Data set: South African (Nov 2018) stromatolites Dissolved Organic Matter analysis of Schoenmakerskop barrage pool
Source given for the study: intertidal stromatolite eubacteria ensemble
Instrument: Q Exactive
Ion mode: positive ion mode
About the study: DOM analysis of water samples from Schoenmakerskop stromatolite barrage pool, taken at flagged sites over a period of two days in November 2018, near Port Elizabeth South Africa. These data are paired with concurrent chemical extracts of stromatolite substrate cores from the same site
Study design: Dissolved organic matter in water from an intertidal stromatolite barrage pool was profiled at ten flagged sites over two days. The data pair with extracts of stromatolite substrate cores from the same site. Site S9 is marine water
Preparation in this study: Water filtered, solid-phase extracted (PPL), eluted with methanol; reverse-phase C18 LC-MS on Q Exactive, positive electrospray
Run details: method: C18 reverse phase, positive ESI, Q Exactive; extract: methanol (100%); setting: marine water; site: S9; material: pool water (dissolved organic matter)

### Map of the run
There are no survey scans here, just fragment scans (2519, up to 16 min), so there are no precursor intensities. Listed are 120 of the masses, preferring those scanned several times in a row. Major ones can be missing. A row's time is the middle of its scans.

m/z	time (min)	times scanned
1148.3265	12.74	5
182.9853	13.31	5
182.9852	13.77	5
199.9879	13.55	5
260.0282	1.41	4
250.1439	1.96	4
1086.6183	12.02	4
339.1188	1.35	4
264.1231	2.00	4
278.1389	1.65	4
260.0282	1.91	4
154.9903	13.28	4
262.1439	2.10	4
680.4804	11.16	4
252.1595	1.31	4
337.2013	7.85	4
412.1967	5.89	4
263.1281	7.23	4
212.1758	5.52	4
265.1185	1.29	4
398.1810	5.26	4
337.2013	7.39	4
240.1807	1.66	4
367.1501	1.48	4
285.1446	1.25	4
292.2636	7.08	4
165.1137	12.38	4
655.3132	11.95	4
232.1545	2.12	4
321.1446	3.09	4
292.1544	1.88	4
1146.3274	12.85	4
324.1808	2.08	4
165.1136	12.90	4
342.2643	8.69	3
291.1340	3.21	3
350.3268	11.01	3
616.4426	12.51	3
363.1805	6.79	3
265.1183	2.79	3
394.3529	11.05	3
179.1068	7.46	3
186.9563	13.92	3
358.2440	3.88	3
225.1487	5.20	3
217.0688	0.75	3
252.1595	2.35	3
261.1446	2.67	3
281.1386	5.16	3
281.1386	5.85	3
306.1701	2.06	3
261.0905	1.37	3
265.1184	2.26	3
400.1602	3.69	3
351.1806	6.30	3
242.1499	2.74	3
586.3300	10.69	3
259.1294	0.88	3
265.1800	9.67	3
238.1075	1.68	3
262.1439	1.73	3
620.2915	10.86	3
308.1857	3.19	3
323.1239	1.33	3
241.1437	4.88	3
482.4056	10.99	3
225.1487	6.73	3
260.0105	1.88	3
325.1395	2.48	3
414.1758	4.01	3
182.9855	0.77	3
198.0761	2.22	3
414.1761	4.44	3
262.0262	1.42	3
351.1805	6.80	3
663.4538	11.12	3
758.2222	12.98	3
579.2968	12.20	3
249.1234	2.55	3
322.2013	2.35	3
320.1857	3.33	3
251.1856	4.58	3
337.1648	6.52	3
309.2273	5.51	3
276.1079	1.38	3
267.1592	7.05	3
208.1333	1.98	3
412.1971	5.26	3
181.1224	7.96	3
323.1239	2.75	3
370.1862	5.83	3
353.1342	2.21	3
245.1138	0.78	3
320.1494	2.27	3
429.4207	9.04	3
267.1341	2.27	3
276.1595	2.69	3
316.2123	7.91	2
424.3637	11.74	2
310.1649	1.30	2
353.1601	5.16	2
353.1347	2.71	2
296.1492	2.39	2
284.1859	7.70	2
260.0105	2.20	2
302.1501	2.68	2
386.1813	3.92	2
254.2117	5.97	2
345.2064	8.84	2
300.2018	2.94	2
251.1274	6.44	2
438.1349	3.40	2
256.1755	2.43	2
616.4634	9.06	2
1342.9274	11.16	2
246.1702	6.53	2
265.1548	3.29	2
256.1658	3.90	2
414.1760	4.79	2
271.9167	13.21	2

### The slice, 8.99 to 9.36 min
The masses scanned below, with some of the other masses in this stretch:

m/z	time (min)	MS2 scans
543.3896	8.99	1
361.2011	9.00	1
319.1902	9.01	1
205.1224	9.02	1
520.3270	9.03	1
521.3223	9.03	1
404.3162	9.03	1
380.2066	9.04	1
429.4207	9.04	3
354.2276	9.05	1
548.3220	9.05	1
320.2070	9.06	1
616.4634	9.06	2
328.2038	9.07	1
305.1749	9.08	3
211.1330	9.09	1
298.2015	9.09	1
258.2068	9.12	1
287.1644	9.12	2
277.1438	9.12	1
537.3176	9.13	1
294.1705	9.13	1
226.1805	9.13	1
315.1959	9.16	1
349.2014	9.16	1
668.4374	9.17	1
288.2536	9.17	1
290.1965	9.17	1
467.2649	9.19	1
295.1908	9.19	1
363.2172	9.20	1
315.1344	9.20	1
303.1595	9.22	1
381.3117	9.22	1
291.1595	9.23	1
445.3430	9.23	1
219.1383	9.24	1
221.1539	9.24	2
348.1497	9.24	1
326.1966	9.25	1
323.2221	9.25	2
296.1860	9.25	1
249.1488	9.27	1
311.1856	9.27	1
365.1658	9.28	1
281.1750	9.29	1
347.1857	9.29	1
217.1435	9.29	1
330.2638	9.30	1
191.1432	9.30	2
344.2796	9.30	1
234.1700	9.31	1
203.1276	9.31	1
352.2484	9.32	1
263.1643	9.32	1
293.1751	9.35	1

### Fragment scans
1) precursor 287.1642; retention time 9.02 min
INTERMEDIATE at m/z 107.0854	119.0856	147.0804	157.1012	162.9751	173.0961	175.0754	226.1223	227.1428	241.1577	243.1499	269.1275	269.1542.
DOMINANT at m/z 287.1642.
Composition C18H23O3+; not identified further.
Assigned peaks: m/z 107.0854 C8H11+ (C10H12O3 lost) | m/z 119.0856 C9H11+ (C9H12O3 lost) | m/z 147.0804 C10H11O+ (C8H12O2 lost) | m/z 157.1012 C12H13+ (C6H10O3 lost) | m/z 173.0961 C12H13O+ (C6H10O2 lost) | m/z 175.0754 C11H11O2+ (C7H12O lost) | m/z 227.1428 C16H19O+ (C2H4O2 lost) | m/z 241.1577 C17H21O+ (CH2O2 lost) | m/z 269.1542 C18H21O2+ (H2O lost) | m/z 287.1642 C18H23O3+ (precursor)

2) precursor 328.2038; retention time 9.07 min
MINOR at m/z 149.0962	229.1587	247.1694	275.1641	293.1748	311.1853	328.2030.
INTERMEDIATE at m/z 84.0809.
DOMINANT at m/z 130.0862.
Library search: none. No confident formula. Fragments with one fitting formula: 130.0862 C6H12NO2+, 84.0809 C5H10N+. Often a marker: 84.0809 (lysine or pipecolate immonium); isomers are possible.

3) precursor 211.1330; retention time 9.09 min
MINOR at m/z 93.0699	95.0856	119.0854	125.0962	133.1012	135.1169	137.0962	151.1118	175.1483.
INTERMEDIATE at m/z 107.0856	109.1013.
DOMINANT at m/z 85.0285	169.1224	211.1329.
Composition C12H19O3+; not identified further.
Assigned peaks: m/z 85.0285 C4H5O2+ (C8H14O lost) | m/z 93.0699 C7H9+ (C5H10O3 lost) | m/z 95.0856 C7H11+ (C5H8O3 lost) | m/z 107.0856 C8H11+ (C4H8O3 lost) | m/z 109.1013 C8H13+ (C4H6O3 lost) | m/z 119.0854 C9H11+ (C3H8O3 lost) | m/z 125.0962 C8H13O+ (C4H6O2 lost) | m/z 133.1012 C10H13+ (C2H6O3 lost) | m/z 135.1169 C10H15+ (C2H4O3 lost) | m/z 137.0962 C9H13O+ (C3H6O2 lost) | m/z 151.1118 C10H15O+ (C2H4O2 lost) | m/z 169.1224 C10H17O2+ (C2H2O lost) | m/z 211.1329 C12H19O3+ (precursor)

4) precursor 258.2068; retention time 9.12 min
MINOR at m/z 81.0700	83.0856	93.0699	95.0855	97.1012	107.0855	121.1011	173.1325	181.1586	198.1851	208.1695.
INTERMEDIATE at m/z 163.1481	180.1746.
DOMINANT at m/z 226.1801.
Composition C14H28NO3+; not identified further. Class: Fatty Acyls.
Assigned peaks: m/z 81.0700 C6H9+ (C8H19NO3 lost) | m/z 83.0856 C6H11+ (C8H17NO3 lost) | m/z 93.0699 C7H9+ | m/z 95.0855 C7H11+ (C7H17NO3 lost) | m/z 97.1012 C7H13+ (C7H15NO3 lost) | m/z 107.0855 C8H11+ | m/z 121.1011 C9H13+ | m/z 163.1481 C12H19+ | m/z 173.1325 C13H17+ | m/z 180.1746 C12H22N+ (C2H6O3 lost) | m/z 181.1586 C12H21O+ (C2H7NO2 lost) | m/z 198.1851 C12H24NO+ (C2H4O2 lost) | m/z 208.1695 C13H22NO+ | m/z 226.1801 C13H24NO2+ (CH4O lost)

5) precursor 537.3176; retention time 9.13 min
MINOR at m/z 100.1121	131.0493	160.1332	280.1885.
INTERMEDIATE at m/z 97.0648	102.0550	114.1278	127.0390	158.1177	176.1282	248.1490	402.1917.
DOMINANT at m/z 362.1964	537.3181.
Best ion formula, uncertain: C28H45N2O8+. Another ion of the same compound would help confirm this.
Assigned peaks: m/z 97.0648 C6H9O+ | m/z 100.1121 C6H14N+ | m/z 102.0550 C4H8NO2+ | m/z 114.1278 C7H16N+ | m/z 127.0390 C6H7O3+ | m/z 131.0493 C9H7O+ | m/z 158.1177 C8H16NO2+ | m/z 160.1332 C8H18NO2+ | m/z 176.1282 C8H18NO3+ | m/z 248.1490 C11H22NO5+ | m/z 362.1964 C20H28NO5+ (C8H17NO3 lost) | m/z 537.3181 C28H45N2O8+ (precursor)

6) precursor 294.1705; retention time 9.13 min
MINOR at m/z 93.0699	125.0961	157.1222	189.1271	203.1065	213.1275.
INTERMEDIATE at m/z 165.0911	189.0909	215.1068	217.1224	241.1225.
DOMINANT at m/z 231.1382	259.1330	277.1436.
Likely formula C16H20O4 ([M+NH4]+, ion C16H24NO4+).
Chance of each structure for C16H20O4 [M+NH4]+: CC1=C(C)C(=O)C(CCC2(C)CCC(=O)O2)=C(C)C1=O: 0.24 | CC(=CCC1=C(C)C(=O)C(C)=C(C)C1=O)CCC(=O)O: 0.16 | other: 0.60
Assigned peaks: m/z 93.0699 C7H9+ | m/z 125.0961 C8H13O+ (C8H11NO3 lost) | m/z 157.1222 C9H17O2+ (C7H7NO2 lost) | m/z 165.0911 C10H13O2+ (C6H11NO2 lost) | m/z 189.0909 C12H13O2+ (C4H11NO2 lost) | m/z 189.1271 C13H17O+ (C3H7NO3 lost) | m/z 203.1065 C13H15O2+ (C3H9NO2 lost) | m/z 213.1275 C15H17O+ | m/z 215.1068 C14H15O2+ | m/z 217.1224 C14H17O2+ (C2H7NO2 lost) | m/z 231.1382 C15H19O2+ (CH5NO2 lost) | m/z 241.1225 C16H17O2+ (2 H2O + NH3 lost) | m/z 259.1330 C16H19O3+ (H2O + NH3 lost) | m/z 277.1436 C16H21O4+ (NH3 lost)

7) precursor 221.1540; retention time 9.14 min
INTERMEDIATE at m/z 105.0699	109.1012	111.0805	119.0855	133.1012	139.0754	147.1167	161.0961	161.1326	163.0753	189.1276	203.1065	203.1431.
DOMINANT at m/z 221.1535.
Composition C14H21O2+; not identified further.
Assigned peaks: m/z 105.0699 C8H9+ (C6H12O2 lost) | m/z 109.1012 C8H13+ (C6H8O2 lost) | m/z 111.0805 C7H11O+ (C7H10O lost) | m/z 119.0855 C9H11+ (C5H10O2 lost) | m/z 133.1012 C10H13+ (C4H8O2 lost) | m/z 139.0754 C8H11O2+ (C6H10 lost) | m/z 147.1167 C11H15+ (C3H6O2 lost) | m/z 161.0961 C11H13O+ (C3H8O lost) | m/z 161.1326 C12H17+ (C2H4O2 lost) | m/z 163.0753 C10H11O2+ (C4H10 lost) | m/z 189.1276 C13H17O+ (CH4O lost) | m/z 203.1431 C14H19O+ (H2O lost) | m/z 221.1535 C14H21O2+ (precursor)

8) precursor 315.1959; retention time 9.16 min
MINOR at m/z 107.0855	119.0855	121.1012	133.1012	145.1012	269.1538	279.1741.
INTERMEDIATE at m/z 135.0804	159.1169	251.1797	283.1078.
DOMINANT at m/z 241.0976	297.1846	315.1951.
Composition C20H27O3+; not identified further.
Assigned peaks: m/z 107.0855 C8H11+ | m/z 119.0855 C9H11+ (C11H16O3 lost) | m/z 121.1012 C9H13+ (C11H14O3 lost) | m/z 133.1012 C10H13+ (C10H14O3 lost) | m/z 135.0804 C9H11O+ (C11H16O2 lost) | m/z 145.1012 C11H13+ (C9H14O3 lost) | m/z 159.1169 C12H15+ (C8H12O3 lost) | m/z 251.1797 C19H23+ (CH2O2 + H2O lost) | m/z 269.1538 C18H21O2+ (C2H6O lost) | m/z 279.1741 C20H23O+ (2 H2O lost) | m/z 297.1846 C20H25O2+ (H2O lost) | m/z 315.1951 C20H27O3+ (precursor)

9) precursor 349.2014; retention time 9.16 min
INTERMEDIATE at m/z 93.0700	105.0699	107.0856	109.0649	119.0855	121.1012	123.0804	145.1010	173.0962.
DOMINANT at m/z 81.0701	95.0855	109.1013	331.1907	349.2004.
Composition C20H29O5+; not identified further.
Assigned peaks: m/z 81.0701 C6H9+ | m/z 93.0700 C7H9+ | m/z 95.0855 C7H11+ | m/z 105.0699 C8H9+ | m/z 107.0856 C8H11+ | m/z 109.0649 C7H9O+ | m/z 109.1013 C8H13+ | m/z 119.0855 C9H11+ | m/z 121.1012 C9H13+ | m/z 123.0804 C8H11O+ | m/z 145.1010 C11H13+ | m/z 173.0962 C12H13O+ (C8H16O4 lost) | m/z 331.1907 C20H27O4+ (H2O lost) | m/z 349.2004 C20H29O5+ (precursor)

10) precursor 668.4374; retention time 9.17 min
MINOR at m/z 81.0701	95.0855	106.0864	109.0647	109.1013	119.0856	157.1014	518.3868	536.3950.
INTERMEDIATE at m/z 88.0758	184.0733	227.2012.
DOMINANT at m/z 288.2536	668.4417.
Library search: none. Tentative formulas, best first: C36H62NO10+, score 0.77. Assuming C36H62NO10+: peaks explained: 536.3950 C31H54NO6+, 288.2536 C16H34NO3+, 227.2012 C14H27O2+, 157.1014 C12H13+, 119.0856 C9H11+, 109.1013 C8H13+, 109.0647 C7H9O+, 95.0855 C7H11+, 81.0701 C6H9+. Mass differences fit C5H8O4 to 536.3950.

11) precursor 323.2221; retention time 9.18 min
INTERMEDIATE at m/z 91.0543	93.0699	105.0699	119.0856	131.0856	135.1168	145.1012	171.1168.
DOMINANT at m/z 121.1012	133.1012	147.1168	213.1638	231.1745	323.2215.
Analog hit: Dihydrotestosterone | CC12CCC3C(CCC4CC(=O)CCC43C)C1CCC2O | [M+H]+ | delta +31.9898 | +O2. So [M+H]+ of C19H30O4. Treat the relationship as a lead only.
Assigned peaks: m/z 91.0543 C7H7+ | m/z 93.0699 C7H9+ | m/z 105.0699 C8H9+ | m/z 119.0856 C9H11+ | m/z 121.1012 C9H13+ | m/z 131.0856 C10H11+ (C9H20O4 lost) | m/z 133.1012 C10H13+ (C9H18O4 lost) | m/z 135.1168 C10H15+ (C9H16O4 lost) | m/z 145.1012 C11H13+ (C8H18O4 lost) | m/z 147.1168 C11H15+ (C8H16O4 lost) | m/z 171.1168 C13H15+ | m/z 213.1638 C16H21+ | m/z 323.2215 C19H31O4+ (precursor)

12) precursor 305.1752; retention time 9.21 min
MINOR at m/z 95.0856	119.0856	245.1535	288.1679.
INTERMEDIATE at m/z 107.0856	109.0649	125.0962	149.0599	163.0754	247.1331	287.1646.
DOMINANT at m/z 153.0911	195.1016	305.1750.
Composition C18H25O4+; not identified further.
Assigned peaks: m/z 95.0856 C7H11+ | m/z 107.0856 C8H11+ (C10H14O4 lost) | m/z 109.0649 C7H9O+ (C11H16O3 lost) | m/z 119.0856 C9H11+ (C9H14O4 lost) | m/z 125.0962 C8H13O+ (C10H12O3 lost) | m/z 149.0599 C9H9O2+ (C9H16O2 lost) | m/z 153.0911 C9H13O2+ (C9H12O2 lost) | m/z 163.0754 C10H11O2+ (C8H14O2 lost) | m/z 195.1016 C11H15O3+ (C7H10O lost) | m/z 245.1535 C16H21O2+ (C2H4O2 lost) | m/z 247.1331 C15H19O3+ (C3H6O lost) | m/z 287.1646 C18H23O3+ (H2O lost) | m/z 305.1750 C18H25O4+ (precursor)

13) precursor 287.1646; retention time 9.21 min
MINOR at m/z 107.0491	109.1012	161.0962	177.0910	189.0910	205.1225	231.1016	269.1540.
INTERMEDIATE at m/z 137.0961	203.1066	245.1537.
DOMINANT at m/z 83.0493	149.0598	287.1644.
Composition C18H23O3+; not identified further.
Assigned peaks: m/z 83.0493 C5H7O+ | m/z 107.0491 C7H7O+ (C11H16O2 lost) | m/z 109.1012 C8H13+ (C10H10O3 lost) | m/z 137.0961 C9H13O+ (C9H10O2 lost) | m/z 149.0598 C9H9O2+ (C9H14O lost) | m/z 161.0962 C11H13O+ (C7H10O2 lost) | m/z 177.0910 C11H13O2+ (C7H10O lost) | m/z 189.0910 C12H13O2+ (C6H10O lost) | m/z 203.1066 C13H15O2+ (C5H8O lost) | m/z 205.1225 C13H17O2+ (C5H6O lost) | m/z 231.1016 C14H15O3+ (C4H8 lost) | m/z 245.1537 C16H21O2+ (C2H2O lost) | m/z 269.1540 C18H21O2+ (H2O lost) | m/z 287.1644 C18H23O3+ (precursor)

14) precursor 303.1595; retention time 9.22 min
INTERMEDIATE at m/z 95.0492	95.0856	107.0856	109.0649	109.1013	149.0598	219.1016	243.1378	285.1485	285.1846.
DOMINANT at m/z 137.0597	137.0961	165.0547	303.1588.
Composition C18H23O4+; not identified further.
Assigned peaks: m/z 95.0492 C6H7O+ | m/z 95.0856 C7H11+ | m/z 107.0856 C8H11+ (C10H12O4 lost) | m/z 109.0649 C7H9O+ (C11H14O3 lost) | m/z 109.1013 C8H13+ (C10H10O4 lost) | m/z 137.0597 C8H9O2+ (C10H14O2 lost) | m/z 137.0961 C9H13O+ (C9H10O3 lost) | m/z 149.0598 C9H9O2+ (C9H14O2 lost) | m/z 165.0547 C9H9O3+ (C9H14O lost) | m/z 219.1016 C13H15O3+ (C5H8O lost) | m/z 243.1378 C16H19O2+ (C2H4O2 lost) | m/z 285.1485 C18H21O3+ (H2O lost) | m/z 303.1588 C18H23O4+ (precursor)

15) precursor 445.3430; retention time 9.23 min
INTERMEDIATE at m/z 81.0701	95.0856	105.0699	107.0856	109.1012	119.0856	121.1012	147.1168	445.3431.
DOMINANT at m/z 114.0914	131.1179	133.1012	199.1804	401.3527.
Likely formula C27H44N2O3 ([M+H]+, ion C27H45N2O3+).
Assigned peaks: m/z 81.0701 C6H9+ | m/z 95.0856 C7H11+ | m/z 105.0699 C8H9+ | m/z 107.0856 C8H11+ | m/z 109.1012 C8H13+ | m/z 114.0914 C6H12NO+ | m/z 119.0856 C9H11+ | m/z 121.1012 C9H13+ | m/z 131.1179 C6H15N2O+ | m/z 133.1012 C10H13+ | m/z 147.1168 C11H15+ | m/z 199.1804 C11H23N2O+ | m/z 401.3527 C26H45N2O+ (CO2 lost) | m/z 445.3431 C27H45N2O3+ (precursor)

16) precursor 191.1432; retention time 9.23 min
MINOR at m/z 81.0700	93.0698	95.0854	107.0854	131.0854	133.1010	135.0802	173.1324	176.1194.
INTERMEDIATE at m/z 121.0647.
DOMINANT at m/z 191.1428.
Composition C13H19O+; not identified further.
Assigned peaks: m/z 81.0700 C6H9+ (C7H10O lost) | m/z 95.0854 C7H11+ (C6H8O lost) | m/z 107.0854 C8H11+ (C5H8O lost) | m/z 121.0647 C8H9O+ (C5H10 lost) | m/z 133.1010 C10H13+ (C3H6O lost) | m/z 135.0802 C9H11O+ (C4H8 lost) | m/z 173.1324 C13H17+ (H2O lost) | m/z 191.1428 C13H19O+ (precursor)

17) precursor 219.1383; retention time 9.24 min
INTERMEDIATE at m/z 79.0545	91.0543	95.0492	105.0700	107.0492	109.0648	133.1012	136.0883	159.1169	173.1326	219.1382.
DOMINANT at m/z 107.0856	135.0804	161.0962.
Composition C14H19O2+; not identified further.
Assigned peaks: m/z 79.0545 C6H7+ (C8H12O2 lost) | m/z 91.0543 C7H7+ (C7H12O2 lost) | m/z 95.0492 C6H7O+ (C8H12O lost) | m/z 105.0700 C8H9+ (C6H10O2 lost) | m/z 107.0492 C7H7O+ (C7H12O lost) | m/z 107.0856 C8H11+ (C6H8O2 lost) | m/z 109.0648 C7H9O+ (C7H10O lost) | m/z 133.1012 C10H13+ (C4H6O2 lost) | m/z 135.0804 C9H11O+ (C5H8O lost) | m/z 136.0883 C9H12O+• | m/z 159.1169 C12H15+ (C2H4O2 lost) | m/z 161.0962 C11H13O+ (C3H6O lost) | m/z 173.1326 C13H17+ (CH2O2 lost) | m/z 219.1382 C14H19O2+ (precursor)

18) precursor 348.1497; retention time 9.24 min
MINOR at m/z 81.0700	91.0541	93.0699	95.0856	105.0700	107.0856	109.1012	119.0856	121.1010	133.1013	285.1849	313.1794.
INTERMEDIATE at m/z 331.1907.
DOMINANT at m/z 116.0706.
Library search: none. Tentative formulas, best first: C11H26NO11+, score 0.27. Fragments with one fitting formula: 133.1013 C10H13+, 121.1010 C9H13+, 119.0856 C9H11+, 116.0706 C5H10NO2+, 109.1012 C8H13+, 107.0856 C8H11+, 105.0700 C8H9+, 95.0856 C7H11+, 93.0699 C7H9+, 91.0541 C7H7+, 81.0700 C6H9+.

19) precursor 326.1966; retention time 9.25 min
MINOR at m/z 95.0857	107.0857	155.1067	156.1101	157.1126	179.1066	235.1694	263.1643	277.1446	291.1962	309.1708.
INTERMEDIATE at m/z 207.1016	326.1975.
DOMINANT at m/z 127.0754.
Likely formula C17H24O5 ([M+NH4]+, ion C17H28NO5+).
Assigned peaks: m/z 95.0857 C7H11+ | m/z 107.0857 C8H11+ | m/z 127.0754 C7H11O2+ (C10H17NO3 lost) | m/z 155.1067 C9H15O2+ (C8H13NO3 lost) | m/z 179.1066 C11H15O2+ (C6H13NO3 lost) | m/z 207.1016 C12H15O3+ (C5H13NO2 lost) | m/z 235.1694 C15H23O2+ (C2H5NO3 lost) | m/z 263.1643 C16H23O3+ (CH5NO2 lost) | m/z 326.1975 C17H28NO5+ (precursor)

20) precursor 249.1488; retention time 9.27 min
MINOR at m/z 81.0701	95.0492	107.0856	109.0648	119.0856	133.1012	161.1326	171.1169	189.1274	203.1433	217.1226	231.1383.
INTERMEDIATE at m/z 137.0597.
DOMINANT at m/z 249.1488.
Composition C15H21O3+; not identified further.
Assigned peaks: m/z 81.0701 C6H9+ (C9H12O3 lost) | m/z 95.0492 C6H7O+ (C9H14O2 lost) | m/z 107.0856 C8H11+ (C7H10O3 lost) | m/z 109.0648 C7H9O+ (C8H12O2 lost) | m/z 119.0856 C9H11+ (C6H10O3 lost) | m/z 133.1012 C10H13+ (C5H8O3 lost) | m/z 137.0597 C8H9O2+ (C7H12O lost) | m/z 161.1326 C12H17+ (C3H4O3 lost) | m/z 171.1169 C13H15+ (C2H6O3 lost) | m/z 189.1274 C13H17O+ (C2H4O2 lost) | m/z 203.1433 C14H19O+ (CH2O2 lost) | m/z 217.1226 C14H17O2+ (CH4O lost) | m/z 231.1383 C15H19O2+ (H2O lost) | m/z 249.1488 C15H21O3+ (precursor)

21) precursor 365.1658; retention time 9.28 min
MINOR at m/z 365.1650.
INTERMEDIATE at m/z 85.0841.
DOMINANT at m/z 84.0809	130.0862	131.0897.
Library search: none. No confident formula. Fragments with one fitting formula: 130.0862 C6H12NO2+, 84.0809 C5H10N+. Often a marker: 84.0809 (lysine or pipecolate immonium); isomers are possible.

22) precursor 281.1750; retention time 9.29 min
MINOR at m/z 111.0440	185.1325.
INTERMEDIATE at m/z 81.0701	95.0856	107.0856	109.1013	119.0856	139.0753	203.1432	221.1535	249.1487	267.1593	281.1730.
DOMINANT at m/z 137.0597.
Likely formula C16H24O4 ([M+H]+, ion C16H25O4+).
Assigned peaks: m/z 81.0701 C6H9+ | m/z 95.0856 C7H11+ (C9H14O4 lost) | m/z 107.0856 C8H11+ (C8H14O4 lost) | m/z 109.1013 C8H13+ (C8H12O4 lost) | m/z 111.0440 C6H7O2+ (C10H18O2 lost) | m/z 119.0856 C9H11+ (C7H14O4 lost) | m/z 137.0597 C8H9O2+ (C8H16O2 lost) | m/z 139.0753 C8H11O2+ (C8H14O2 lost) | m/z 185.1325 C14H17+ | m/z 203.1432 C14H19O+ (C2H6O3 lost) | m/z 221.1535 C14H21O2+ (C2H4O2 lost) | m/z 249.1487 C15H21O3+ (CH4O lost) | m/z 267.1593 C15H23O4+ (CH2 lost) | m/z 281.1730 C16H25O4+ (precursor)

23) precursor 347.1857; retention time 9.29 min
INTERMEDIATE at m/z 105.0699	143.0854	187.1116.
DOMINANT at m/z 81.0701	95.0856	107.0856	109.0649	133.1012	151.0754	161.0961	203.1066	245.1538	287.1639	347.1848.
Composition C20H27O5+; not identified further.
Assigned peaks: m/z 81.0701 C6H9+ | m/z 95.0856 C7H11+ | m/z 105.0699 C8H9+ | m/z 107.0856 C8H11+ | m/z 109.0649 C7H9O+ | m/z 133.1012 C10H13+ | m/z 143.0854 C11H11+ | m/z 151.0754 C9H11O2+ (C11H16O3 lost) | m/z 161.0961 C11H13O+ (C9H14O4 lost) | m/z 187.1116 C13H15O+ (C7H12O4 lost) | m/z 203.1066 C13H15O2+ (C7H12O3 lost) | m/z 245.1538 C16H21O2+ (C4H6O3 lost) | m/z 287.1639 C18H23O3+ (C2H4O2 lost) | m/z 347.1848 C20H27O5+ (precursor)

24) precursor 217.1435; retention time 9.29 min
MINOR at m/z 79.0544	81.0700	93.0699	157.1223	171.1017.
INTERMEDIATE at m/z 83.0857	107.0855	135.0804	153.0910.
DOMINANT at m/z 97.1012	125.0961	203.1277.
Likely Dimethyl azelate, COC(=O)CCCCCCCC(=O)OC (C11H20O4, [M+H]+).
Chance of each structure for C11H20O4 [M+H]+: Dimethyl azelate, COC(=O)CCCCCCCC(=O)OC: 0.71 | 10-Methoxy-10-oxodecanoic acid, COC(=O)CCCCCCCCC(=O)O: 0.04 | other: 0.25
Assigned peaks: m/z 79.0544 C6H7+ | m/z 81.0700 C6H9+ (C5H12O4 lost) | m/z 83.0857 C6H11+ (C5H10O4 lost) | m/z 93.0699 C7H9+ | m/z 97.1012 C7H13+ (C4H8O4 lost) | m/z 107.0855 C8H11+ | m/z 125.0961 C8H13O+ (C3H8O3 lost) | m/z 135.0804 C9H11O+ | m/z 153.0910 C9H13O2+ | m/z 157.1223 C9H17O2+ (*CCCCCCCC(=O)OC) | m/z 171.1017 C9H15O3+ (C2H6O lost) | m/z 203.1277 C10H19O4+ (CH2 lost)

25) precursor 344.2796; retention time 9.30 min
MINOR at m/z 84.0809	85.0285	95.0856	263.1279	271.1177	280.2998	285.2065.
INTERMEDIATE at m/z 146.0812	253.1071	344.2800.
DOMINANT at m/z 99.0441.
Best ion formula, uncertain: C19H38NO4+.
Assigned peaks: m/z 84.0809 C5H10N+ | m/z 85.0285 C4H5O2+ | m/z 95.0856 C7H11+ | m/z 99.0441 C5H7O2+ | m/z 146.0812 C6H12NO3+ (C13H26O lost) | m/z 285.2065 C16H29O4+ (C3H9N lost) | m/z 344.2800 C19H38NO4+ (precursor)

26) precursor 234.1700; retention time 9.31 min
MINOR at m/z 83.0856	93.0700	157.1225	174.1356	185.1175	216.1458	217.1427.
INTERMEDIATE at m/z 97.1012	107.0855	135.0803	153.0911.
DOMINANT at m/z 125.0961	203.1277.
Comes out with scan 24, and together they fit one molecule, C11H20O4, as [M+H]+ there and [M+NH4]+ here. Tentatively Dimethyl azelate, COC(=O)CCCCCCCC(=O)OC (C11H20O4, [M+NH4]+).
Chance of each structure for C11H20O4 [M+NH4]+: Dimethyl azelate, COC(=O)CCCCCCCC(=O)OC: 0.51 | 10-Methoxy-10-oxodecanoic acid, COC(=O)CCCCCCCCC(=O)O: 0.06 | other: 0.43
Assigned peaks: m/z 83.0856 C6H11+ (C5H13NO4 lost) | m/z 97.1012 C7H13+ (C4H11NO4 lost) | m/z 107.0855 C8H11+ | m/z 125.0961 C8H13O+ | m/z 135.0803 C9H11O+ | m/z 153.0911 C9H13O2+ | m/z 157.1225 C9H17O2+ (C2H7NO2 lost) | m/z 203.1277 C10H19O4+ (CH5N lost) | m/z 217.1427 C11H21O4+ (NH3 lost)

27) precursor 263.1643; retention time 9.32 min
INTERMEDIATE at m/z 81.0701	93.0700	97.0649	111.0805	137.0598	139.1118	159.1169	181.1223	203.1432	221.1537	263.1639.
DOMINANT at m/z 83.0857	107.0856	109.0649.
Composition C16H23O3+; not identified further.
Assigned peaks: m/z 81.0701 C6H9+ (C10H14O3 lost) | m/z 83.0857 C6H11+ (C10H12O3 lost) | m/z 93.0700 C7H9+ (C9H14O3 lost) | m/z 97.0649 C6H9O+ (C10H14O2 lost) | m/z 107.0856 C8H11+ (C8H12O3 lost) | m/z 109.0649 C7H9O+ (C9H14O2 lost) | m/z 111.0805 C7H11O+ (C9H12O2 lost) | m/z 137.0598 C8H9O2+ (C8H14O lost) | m/z 139.1118 C9H15O+ (C7H8O2 lost) | m/z 159.1169 C12H15+ (C4H8O3 lost) | m/z 181.1223 C11H17O2+ (C5H6O lost) | m/z 203.1432 C14H19O+ (C2H4O2 lost) | m/z 221.1537 C14H21O2+ (C2H2O lost) | m/z 263.1639 C16H23O3+ (precursor)

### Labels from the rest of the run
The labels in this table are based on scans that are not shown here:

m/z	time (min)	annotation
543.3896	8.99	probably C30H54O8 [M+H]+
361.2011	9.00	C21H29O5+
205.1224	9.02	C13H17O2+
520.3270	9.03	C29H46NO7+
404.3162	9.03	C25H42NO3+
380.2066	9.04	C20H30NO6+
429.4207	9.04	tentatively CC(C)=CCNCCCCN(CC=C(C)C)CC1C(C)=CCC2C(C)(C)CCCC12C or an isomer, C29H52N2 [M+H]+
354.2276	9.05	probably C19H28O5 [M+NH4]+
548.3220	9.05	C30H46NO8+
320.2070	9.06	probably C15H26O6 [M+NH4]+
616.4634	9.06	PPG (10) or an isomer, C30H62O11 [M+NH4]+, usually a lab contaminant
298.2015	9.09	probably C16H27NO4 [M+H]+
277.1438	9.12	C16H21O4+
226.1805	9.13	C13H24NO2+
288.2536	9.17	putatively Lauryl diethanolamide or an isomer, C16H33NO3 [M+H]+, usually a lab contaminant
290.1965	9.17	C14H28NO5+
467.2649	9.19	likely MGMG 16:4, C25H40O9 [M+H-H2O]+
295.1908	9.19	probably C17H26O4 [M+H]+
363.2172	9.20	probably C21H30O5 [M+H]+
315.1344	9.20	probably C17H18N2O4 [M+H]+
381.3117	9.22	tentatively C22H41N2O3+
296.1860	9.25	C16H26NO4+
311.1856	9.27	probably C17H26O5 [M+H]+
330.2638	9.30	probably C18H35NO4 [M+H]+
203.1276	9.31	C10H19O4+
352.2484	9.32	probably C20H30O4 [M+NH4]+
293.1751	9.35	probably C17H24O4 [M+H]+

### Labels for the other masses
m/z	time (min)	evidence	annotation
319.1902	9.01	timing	probably [M+H-H2O]+ of the molecule that gives 354.2276 (C19H28O5)
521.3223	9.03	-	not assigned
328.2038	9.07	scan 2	not assigned
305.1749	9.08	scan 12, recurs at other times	C18H25O4+ (perhaps background, or a peak's tail)
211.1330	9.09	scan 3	C12H19O3+
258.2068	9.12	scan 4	C14H28NO3+
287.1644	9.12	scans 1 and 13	C18H23O3+
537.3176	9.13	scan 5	tentatively C28H45N2O8+
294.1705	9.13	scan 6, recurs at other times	probably C16H20O4 [M+NH4]+ (perhaps background, or a peak's tail)
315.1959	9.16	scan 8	C20H27O3+
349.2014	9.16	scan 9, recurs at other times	C20H29O5+ (perhaps background, or a peak's tail)
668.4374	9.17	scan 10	not assigned
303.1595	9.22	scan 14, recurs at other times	C18H23O4+ (perhaps background, or a peak's tail)
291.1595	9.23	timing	probably [M+H-H2O]+ of the molecule that gives 326.1966 (C17H24O5)
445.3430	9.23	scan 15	probably C27H44N2O3 [M+H]+
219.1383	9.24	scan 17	C14H19O2+
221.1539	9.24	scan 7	C14H21O2+
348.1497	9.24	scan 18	not assigned
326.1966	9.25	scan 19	probably C17H24O5 [M+NH4]+
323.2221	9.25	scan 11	probably C19H30O4 [M+H]+
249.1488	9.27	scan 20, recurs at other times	C15H21O3+ (perhaps background, or a peak's tail)
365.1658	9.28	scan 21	not assigned
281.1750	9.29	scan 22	probably C16H24O4 [M+H]+
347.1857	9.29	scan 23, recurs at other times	C20H27O5+ (perhaps background, or a peak's tail)
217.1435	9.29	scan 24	likely Dimethyl azelate, C11H20O4 [M+H]+
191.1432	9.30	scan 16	C13H19O+
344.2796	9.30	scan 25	tentatively C19H38NO4+
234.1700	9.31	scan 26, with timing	probably [M+NH4]+ of the molecule that gives 217.1435 (likely Dimethyl azelate)
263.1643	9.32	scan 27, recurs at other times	C16H23O3+ (perhaps background, or a peak's tail)

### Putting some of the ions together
- At 9.05 min, 2 masses probably come from one molecule, C19H28O5: 354.2276 [M+NH4]+ and 319.1902 [M+H-H2O]+.
- At 9.25 min, 2 masses probably come from one molecule, C17H24O5: 326.1966 [M+NH4]+ and 291.1595 [M+H-H2O]+.
- At 9.29 min, 2 masses probably come from one molecule, likely Dimethyl azelate (C11H20O4): 217.1435 [M+H]+ and 234.1700 [M+NH4]+.